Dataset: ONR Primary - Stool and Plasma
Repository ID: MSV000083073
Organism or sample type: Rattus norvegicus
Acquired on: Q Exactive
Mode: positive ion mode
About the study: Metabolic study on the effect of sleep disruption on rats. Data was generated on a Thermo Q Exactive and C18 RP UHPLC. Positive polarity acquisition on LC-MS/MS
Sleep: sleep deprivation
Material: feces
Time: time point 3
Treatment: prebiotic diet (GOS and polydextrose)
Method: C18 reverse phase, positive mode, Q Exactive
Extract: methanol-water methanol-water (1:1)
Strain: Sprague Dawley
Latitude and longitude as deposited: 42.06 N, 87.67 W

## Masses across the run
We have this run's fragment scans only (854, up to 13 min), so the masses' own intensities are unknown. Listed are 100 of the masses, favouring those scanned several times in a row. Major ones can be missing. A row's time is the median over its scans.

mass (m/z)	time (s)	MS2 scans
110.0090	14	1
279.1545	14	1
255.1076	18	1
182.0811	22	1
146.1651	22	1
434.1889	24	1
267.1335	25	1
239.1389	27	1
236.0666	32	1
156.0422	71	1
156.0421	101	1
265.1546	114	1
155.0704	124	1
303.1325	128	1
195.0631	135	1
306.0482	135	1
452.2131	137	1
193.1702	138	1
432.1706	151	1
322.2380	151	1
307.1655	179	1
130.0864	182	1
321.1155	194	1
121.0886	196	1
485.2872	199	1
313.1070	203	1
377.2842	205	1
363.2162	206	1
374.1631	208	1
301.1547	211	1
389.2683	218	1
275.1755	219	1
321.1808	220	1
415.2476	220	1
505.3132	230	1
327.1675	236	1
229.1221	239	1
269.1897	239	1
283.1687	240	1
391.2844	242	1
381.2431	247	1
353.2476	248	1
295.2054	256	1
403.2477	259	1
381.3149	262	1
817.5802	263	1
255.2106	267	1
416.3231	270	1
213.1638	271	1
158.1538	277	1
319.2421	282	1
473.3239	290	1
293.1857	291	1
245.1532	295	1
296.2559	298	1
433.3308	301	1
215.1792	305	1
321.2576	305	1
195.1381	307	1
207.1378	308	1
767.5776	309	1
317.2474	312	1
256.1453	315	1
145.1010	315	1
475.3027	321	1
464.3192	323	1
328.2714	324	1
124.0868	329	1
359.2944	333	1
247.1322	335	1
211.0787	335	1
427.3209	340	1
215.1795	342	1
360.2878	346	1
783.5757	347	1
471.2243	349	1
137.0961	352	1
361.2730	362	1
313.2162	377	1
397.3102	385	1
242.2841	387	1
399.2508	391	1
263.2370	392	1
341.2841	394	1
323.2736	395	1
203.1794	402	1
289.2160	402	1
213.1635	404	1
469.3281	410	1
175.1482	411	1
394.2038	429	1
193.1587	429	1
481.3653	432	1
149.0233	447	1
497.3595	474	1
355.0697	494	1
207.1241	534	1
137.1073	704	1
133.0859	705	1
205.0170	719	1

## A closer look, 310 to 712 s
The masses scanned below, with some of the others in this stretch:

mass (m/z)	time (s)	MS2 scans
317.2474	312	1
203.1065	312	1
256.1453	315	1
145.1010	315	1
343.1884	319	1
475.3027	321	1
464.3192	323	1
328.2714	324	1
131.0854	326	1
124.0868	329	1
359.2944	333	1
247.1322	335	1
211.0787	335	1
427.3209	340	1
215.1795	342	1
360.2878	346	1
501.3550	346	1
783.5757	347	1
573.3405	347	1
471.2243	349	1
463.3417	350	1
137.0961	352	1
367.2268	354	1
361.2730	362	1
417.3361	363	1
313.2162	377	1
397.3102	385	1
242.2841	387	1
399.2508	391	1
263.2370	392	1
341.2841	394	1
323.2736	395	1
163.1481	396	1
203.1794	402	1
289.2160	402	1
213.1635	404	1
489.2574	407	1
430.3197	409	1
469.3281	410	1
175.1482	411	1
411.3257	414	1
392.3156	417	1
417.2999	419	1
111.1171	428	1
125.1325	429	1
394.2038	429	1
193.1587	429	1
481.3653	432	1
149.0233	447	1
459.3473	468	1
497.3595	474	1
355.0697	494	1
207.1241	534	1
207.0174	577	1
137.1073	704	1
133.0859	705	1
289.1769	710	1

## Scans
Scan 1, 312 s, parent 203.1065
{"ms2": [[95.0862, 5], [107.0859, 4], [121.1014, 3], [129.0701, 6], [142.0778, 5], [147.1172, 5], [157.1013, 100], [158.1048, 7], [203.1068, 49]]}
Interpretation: The ion is C13H15O2+.
Peak assignments:
- 95.0862 = C7H11+
- 129.0701 = C10H9+
- 147.1172 = C11H15+
- 157.1013 = C12H13+
- 203.1068 = precursor

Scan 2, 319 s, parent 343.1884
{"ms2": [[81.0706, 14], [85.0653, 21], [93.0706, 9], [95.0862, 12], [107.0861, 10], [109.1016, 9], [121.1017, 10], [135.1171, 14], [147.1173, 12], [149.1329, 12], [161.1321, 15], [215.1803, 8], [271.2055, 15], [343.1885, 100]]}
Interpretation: The ion is C19H28NaO4+. This ion alone may not settle the call.
Peak assignments:
- 81.0706 = C6H9+
- 85.0653 = C5H9O+
- 93.0706 = C7H9+
- 95.0862 = C7H11+
- 107.0861 = C8H11+
- 109.1016 = C8H13+
- 121.1017 = C9H13+
- 135.1171 = C10H15+
- 147.1173 = C11H15+
- 149.1329 = C11H17+
- 161.1321 = C12H17+
- 215.1803 = C16H23+
- 343.1885 = precursor

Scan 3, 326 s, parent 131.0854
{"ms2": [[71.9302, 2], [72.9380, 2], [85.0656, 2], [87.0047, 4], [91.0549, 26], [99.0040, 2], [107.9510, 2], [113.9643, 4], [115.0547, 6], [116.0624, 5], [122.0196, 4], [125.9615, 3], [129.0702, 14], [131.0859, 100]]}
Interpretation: The ion is C10H11+.
Peak assignments:
- 91.0549 = C7H7+
- 115.0547 = C9H7+
- 116.0624 = C9H8+•
- 131.0859 = precursor

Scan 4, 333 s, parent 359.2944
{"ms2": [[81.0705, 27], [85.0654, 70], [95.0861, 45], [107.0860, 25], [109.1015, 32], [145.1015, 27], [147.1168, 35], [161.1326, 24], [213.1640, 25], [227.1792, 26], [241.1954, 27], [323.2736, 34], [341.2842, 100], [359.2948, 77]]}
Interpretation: The ion is C24H39O2+. Likely class: Steroids and steroid derivatives.
Peak assignments:
- 81.0705 = C6H9+
- 85.0654 = C5H9O+
- 95.0861 = C7H11+
- 107.0860 = C8H11+
- 109.1015 = C8H13+
- 145.1015 = C11H13+
- 147.1168 = C11H15+
- 161.1326 = C12H17+
- 213.1640 = C16H21+
- 227.1792 = C17H23+
- 241.1954 = C18H25+
- 323.2736 = C24H35+
- 341.2842 = C24H37O+
- 359.2948 = precursor
Possible structures (probability):
- CC(CCCO)C1CCC2=C3CCC4CC(O)CCC4(C)C3CC(O)C21C as [M+H-H2O]+ (0.17)
- 5beta-Cholane-3alpha,7alpha,12alpha,24-tetrol, CC(CCCO)C1CCC2C3C(O)CC4CC(O)CCC4(C)C3CC(O)C12C as [M+H-2H2O]+ (0.07)
- other (0.76)

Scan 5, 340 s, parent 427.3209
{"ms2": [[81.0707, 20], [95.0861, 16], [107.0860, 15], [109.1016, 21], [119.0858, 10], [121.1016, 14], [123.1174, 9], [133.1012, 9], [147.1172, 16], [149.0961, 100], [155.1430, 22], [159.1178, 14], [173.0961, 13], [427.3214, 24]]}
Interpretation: The ion is C28H43O3+.
Peak assignments:
- 81.0707 = C6H9+
- 95.0861 = C7H11+
- 107.0860 = C8H11+
- 109.1016 = C8H13+
- 119.0858 = C9H11+
- 121.1016 = C9H13+
- 123.1174 = C9H15+
- 133.1012 = C10H13+
- 147.1172 = C11H15+
- 149.0961 = C10H13O+
- 155.1430 = C10H19O+
- 159.1178 = C12H15+
- 173.0961 = C12H13O+
- 427.3214 = precursor

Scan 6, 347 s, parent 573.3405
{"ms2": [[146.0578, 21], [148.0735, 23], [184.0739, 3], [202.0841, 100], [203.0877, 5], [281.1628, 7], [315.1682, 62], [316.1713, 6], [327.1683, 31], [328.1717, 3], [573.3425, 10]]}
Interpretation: Candidate ion formulas, none certain: C32H46N4NaO4+, score 0.08. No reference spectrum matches.

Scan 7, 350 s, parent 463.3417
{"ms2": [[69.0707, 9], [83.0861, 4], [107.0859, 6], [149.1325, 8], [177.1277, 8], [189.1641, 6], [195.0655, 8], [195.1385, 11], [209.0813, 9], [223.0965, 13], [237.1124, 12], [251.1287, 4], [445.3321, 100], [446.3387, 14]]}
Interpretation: Tentative composition C28H47O5+.
Peak assignments:
- 69.0707 = C5H9+
- 107.0859 = C8H11+
- 149.1325 = C11H17+
- 177.1277 = C12H17O+
- 189.1641 = C14H21+
- 195.0655 = C10H11O4+
- 195.1385 = C12H19O2+
- 209.0813 = C11H13O4+
- 223.0965 = C12H15O4+
- 237.1124 = C13H17O4+
- 251.1287 = C14H19O4+
- 445.3321 = C28H45O4+
- 446.3387 = C28H46O4+•

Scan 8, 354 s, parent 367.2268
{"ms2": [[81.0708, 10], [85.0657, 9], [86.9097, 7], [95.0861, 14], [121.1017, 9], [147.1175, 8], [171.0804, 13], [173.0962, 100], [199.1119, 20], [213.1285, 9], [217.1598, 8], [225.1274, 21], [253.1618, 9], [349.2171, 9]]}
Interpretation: The ion is C24H31O3+. Likely class: Steroids and steroid derivatives.
Peak assignments:
- 81.0708 = C6H9+
- 85.0657 = C5H9O+
- 95.0861 = C7H11+
- 121.1017 = C9H13+
- 147.1175 = C11H15+
- 171.0804 = C12H11O+
- 173.0962 = C12H13O+
- 199.1119 = C14H15O+
- 213.1285 = C15H17O+
- 217.1598 = C15H21O+
- 225.1274 = C16H17O+
- 349.2171 = C24H29O2+

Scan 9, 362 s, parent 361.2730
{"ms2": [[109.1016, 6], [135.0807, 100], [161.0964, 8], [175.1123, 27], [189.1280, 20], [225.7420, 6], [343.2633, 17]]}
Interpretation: The ion is C23H37O3+.
Peak assignments:
- 109.1016 = C8H13+
- 135.0807 = C9H11O+
- 161.0964 = C11H13O+
- 175.1123 = C12H15O+
- 189.1280 = C13H17O+
- 343.2633 = C23H35O2+

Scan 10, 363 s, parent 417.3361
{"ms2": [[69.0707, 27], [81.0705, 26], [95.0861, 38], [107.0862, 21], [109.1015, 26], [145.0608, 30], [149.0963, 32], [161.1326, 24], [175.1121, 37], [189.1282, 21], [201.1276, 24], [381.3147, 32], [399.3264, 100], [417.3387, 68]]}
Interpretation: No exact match. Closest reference: cholestan-6-oxo-3,5-diol (LMST01010126), CC(C)CCCC(C)C1CCC2C3CC(=O)C4(O)CC(O)CCC4(C)C3CCC12C ([M+H-H2O]+ 401.3414), shifted by +15.9949 (+O). That gives C27H45O3+. The formula is firmer than the structure.
Peak assignments:
- 69.0707 = C5H9+
- 81.0705 = C6H9+
- 95.0861 = C7H11+
- 107.0862 = C8H11+
- 109.1015 = C8H13+
- 149.0963 = C10H13O+
- 161.1326 = C12H17+
- 175.1121 = C12H15O+
- 189.1282 = C13H17O+
- 201.1276 = C14H17O+
- 399.3264 = C27H43O2+
- 417.3387 = precursor

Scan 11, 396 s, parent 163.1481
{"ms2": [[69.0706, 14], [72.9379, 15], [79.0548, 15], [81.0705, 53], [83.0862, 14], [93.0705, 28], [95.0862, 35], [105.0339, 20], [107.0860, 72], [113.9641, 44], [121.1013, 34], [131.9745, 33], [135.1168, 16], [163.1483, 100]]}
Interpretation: The ion is C12H19+.
Peak assignments:
- 69.0706 = C5H9+
- 79.0548 = C6H7+
- 81.0705 = C6H9+
- 83.0862 = C6H11+
- 93.0705 = C7H9+
- 95.0862 = C7H11+
- 107.0860 = C8H11+
- 121.1013 = C9H13+
- 135.1168 = C10H15+
- 163.1483 = precursor

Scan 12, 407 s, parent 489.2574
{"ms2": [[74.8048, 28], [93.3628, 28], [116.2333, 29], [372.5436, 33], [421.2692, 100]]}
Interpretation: Tentative composition C22H43NaO8P+. This ion alone may not settle the call.

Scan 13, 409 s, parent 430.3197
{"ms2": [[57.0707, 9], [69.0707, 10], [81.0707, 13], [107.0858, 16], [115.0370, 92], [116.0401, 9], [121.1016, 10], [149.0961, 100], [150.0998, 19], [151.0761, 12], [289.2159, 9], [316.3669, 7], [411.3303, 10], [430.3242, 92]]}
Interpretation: Fragments with one fitting formula: 151.0761 C9H11O2+, 149.0961 C10H13O+, 121.1016 C9H13+, 107.0858 C8H11+. No formula scored well. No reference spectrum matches.

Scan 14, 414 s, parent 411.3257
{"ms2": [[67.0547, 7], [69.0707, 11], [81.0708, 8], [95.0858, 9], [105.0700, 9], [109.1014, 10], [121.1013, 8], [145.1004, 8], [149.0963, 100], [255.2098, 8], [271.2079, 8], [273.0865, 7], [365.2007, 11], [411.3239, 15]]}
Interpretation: The ion is C28H43O2+.
Peak assignments:
- 67.0547 = C5H7+
- 69.0707 = C5H9+
- 81.0708 = C6H9+
- 95.0858 = C7H11+
- 105.0700 = C8H9+
- 109.1014 = C8H13+
- 121.1013 = C9H13+
- 149.0963 = C10H13O+
- 411.3239 = precursor
Possible structures for C28H42O2 [M+H]+ (probability):
- CC(C)=CCCC(C)=CCCC(C)=CCC1(C)CCc2c(C)c(O)c(C)c(C)c2O1 (0.17)
- beta-Tocotrienol, CC(C)=CCCC(C)=CCCC(C)=CCCC1(C)CCc2c(C)c(O)cc(C)c2O1 (0.12)
- gamma-Tocotrienol, CC(C)=CCCC(C)=CCCC(C)=CCCC1(C)CCc2cc(O)c(C)c(C)c2O1 (0.08)
- CC(C)=CCCC(C)=CCCC(C)=CCCC1CCc2c(C)c(O)c(C)c(C)c2O1 (0.06)
- other (0.57)

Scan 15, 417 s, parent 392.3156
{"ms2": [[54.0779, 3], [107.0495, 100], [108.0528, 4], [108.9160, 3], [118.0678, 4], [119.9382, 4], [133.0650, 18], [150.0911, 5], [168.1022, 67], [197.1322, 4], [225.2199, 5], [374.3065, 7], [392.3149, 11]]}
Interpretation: C24H42NO3+; most likely C24H41NO3 as [M+H]+. No structure assigned. Likely class: Benzene and substituted derivatives.
Peak assignments:
- 107.0495 = C7H7O+
- 133.0650 = C9H9O+
- 150.0911 = C9H12NO+
- 168.1022 = C9H14NO2+
- 374.3065 = C24H40NO2+
- 392.3149 = precursor
Possible structures for C24H41NO3 [M+H]+ (probability):
- CCCCCCCCCCCCCCC(=O)NC(CO)Cc1ccc(O)cc1 (in silico) (0.16)
- other (0.84)

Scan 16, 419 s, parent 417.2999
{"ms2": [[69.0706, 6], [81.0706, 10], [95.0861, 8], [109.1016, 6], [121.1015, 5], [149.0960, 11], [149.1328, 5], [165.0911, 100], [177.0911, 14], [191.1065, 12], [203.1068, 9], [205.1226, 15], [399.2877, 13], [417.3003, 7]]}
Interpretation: The ion is C26H41O4+. Likely class: Prenol lipids.
Peak assignments:
- 69.0706 = C5H9+
- 81.0706 = C6H9+
- 95.0861 = C7H11+
- 109.1016 = C8H13+
- 121.1015 = C9H13+
- 149.0960 = C10H13O+
- 149.1328 = C11H17+
- 165.0911 = C10H13O2+
- 177.0911 = C11H13O2+
- 191.1065 = C12H15O2+
- 203.1068 = C13H15O2+
- 205.1226 = C13H17O2+
- 417.3003 = precursor

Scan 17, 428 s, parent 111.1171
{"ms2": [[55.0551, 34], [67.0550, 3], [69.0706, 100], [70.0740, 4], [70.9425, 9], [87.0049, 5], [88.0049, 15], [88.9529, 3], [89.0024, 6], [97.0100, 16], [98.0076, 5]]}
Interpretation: The ion is C8H15+.
Peak assignments:
- 55.0551 = C4H7+
- 69.0706 = C5H9+

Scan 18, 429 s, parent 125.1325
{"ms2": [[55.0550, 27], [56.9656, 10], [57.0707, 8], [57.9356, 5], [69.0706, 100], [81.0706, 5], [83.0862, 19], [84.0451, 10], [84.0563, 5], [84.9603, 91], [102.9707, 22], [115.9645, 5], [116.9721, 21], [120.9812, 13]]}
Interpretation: The ion is C9H17+.

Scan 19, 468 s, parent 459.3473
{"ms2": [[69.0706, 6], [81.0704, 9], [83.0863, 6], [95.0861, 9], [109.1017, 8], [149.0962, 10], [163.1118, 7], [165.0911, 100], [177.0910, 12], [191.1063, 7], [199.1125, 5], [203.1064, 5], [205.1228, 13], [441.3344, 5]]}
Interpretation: The ion is C29H47O4+. Likely class: Prenol lipids.
Peak assignments:
- 69.0706 = C5H9+
- 81.0704 = C6H9+
- 83.0863 = C6H11+
- 95.0861 = C7H11+
- 109.1017 = C8H13+
- 149.0962 = C10H13O+
- 163.1118 = C11H15O+
- 165.0911 = C10H13O2+
- 177.0910 = C11H13O2+
- 191.1063 = C12H15O2+
- 199.1125 = C14H15O+
- 203.1064 = C13H15O2+
- 205.1228 = C13H17O2+

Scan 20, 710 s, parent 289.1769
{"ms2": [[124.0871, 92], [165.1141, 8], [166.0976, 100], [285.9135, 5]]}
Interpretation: C14H21N6O+; most likely C14H20N6O as [M+H]+. No structure assigned.
Peak assignments:
- 124.0871 = C6H10N3+
- 165.1141 = C8H13N4+
- 166.0976 = C8H12N3O+

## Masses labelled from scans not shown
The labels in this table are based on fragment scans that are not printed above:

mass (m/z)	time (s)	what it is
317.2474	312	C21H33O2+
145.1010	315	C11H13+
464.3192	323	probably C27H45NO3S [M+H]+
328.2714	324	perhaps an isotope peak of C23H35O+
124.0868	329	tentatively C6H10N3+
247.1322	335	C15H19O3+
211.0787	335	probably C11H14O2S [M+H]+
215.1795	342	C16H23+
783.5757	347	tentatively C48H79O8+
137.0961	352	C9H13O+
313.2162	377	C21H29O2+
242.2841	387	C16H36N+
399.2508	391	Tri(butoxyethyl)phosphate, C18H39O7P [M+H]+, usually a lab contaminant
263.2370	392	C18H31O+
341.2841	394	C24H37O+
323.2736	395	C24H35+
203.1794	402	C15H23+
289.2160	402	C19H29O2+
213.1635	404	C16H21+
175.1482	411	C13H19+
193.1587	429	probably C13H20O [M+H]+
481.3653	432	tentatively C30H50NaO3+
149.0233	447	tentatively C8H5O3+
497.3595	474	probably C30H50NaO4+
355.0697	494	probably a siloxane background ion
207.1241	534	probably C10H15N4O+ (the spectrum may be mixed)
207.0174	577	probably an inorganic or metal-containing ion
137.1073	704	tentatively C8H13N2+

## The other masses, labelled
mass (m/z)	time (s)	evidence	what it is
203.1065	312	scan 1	C13H15O2+
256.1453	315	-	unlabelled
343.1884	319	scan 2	probably C19H28NaO4+
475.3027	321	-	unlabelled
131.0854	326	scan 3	C10H11+
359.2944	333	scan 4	C24H39O2+
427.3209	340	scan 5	C28H43O3+
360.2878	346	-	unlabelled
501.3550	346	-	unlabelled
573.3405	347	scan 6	unlabelled
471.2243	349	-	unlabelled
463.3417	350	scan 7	tentatively C28H47O5+
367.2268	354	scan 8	C24H31O3+
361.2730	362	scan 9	C23H37O3+
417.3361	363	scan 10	C27H45O3+
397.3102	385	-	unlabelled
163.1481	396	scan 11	C12H19+
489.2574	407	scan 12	tentatively C22H43NaO8P+
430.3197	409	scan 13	unlabelled
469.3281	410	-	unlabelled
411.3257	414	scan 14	C28H43O2+
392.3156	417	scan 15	probably C24H41NO3 [M+H]+
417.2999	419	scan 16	C26H41O4+
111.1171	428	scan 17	C8H15+
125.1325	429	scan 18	probably C9H17+
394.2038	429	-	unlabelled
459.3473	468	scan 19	C29H47O4+
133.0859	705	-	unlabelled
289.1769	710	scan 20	probably C14H20N6O [M+H]+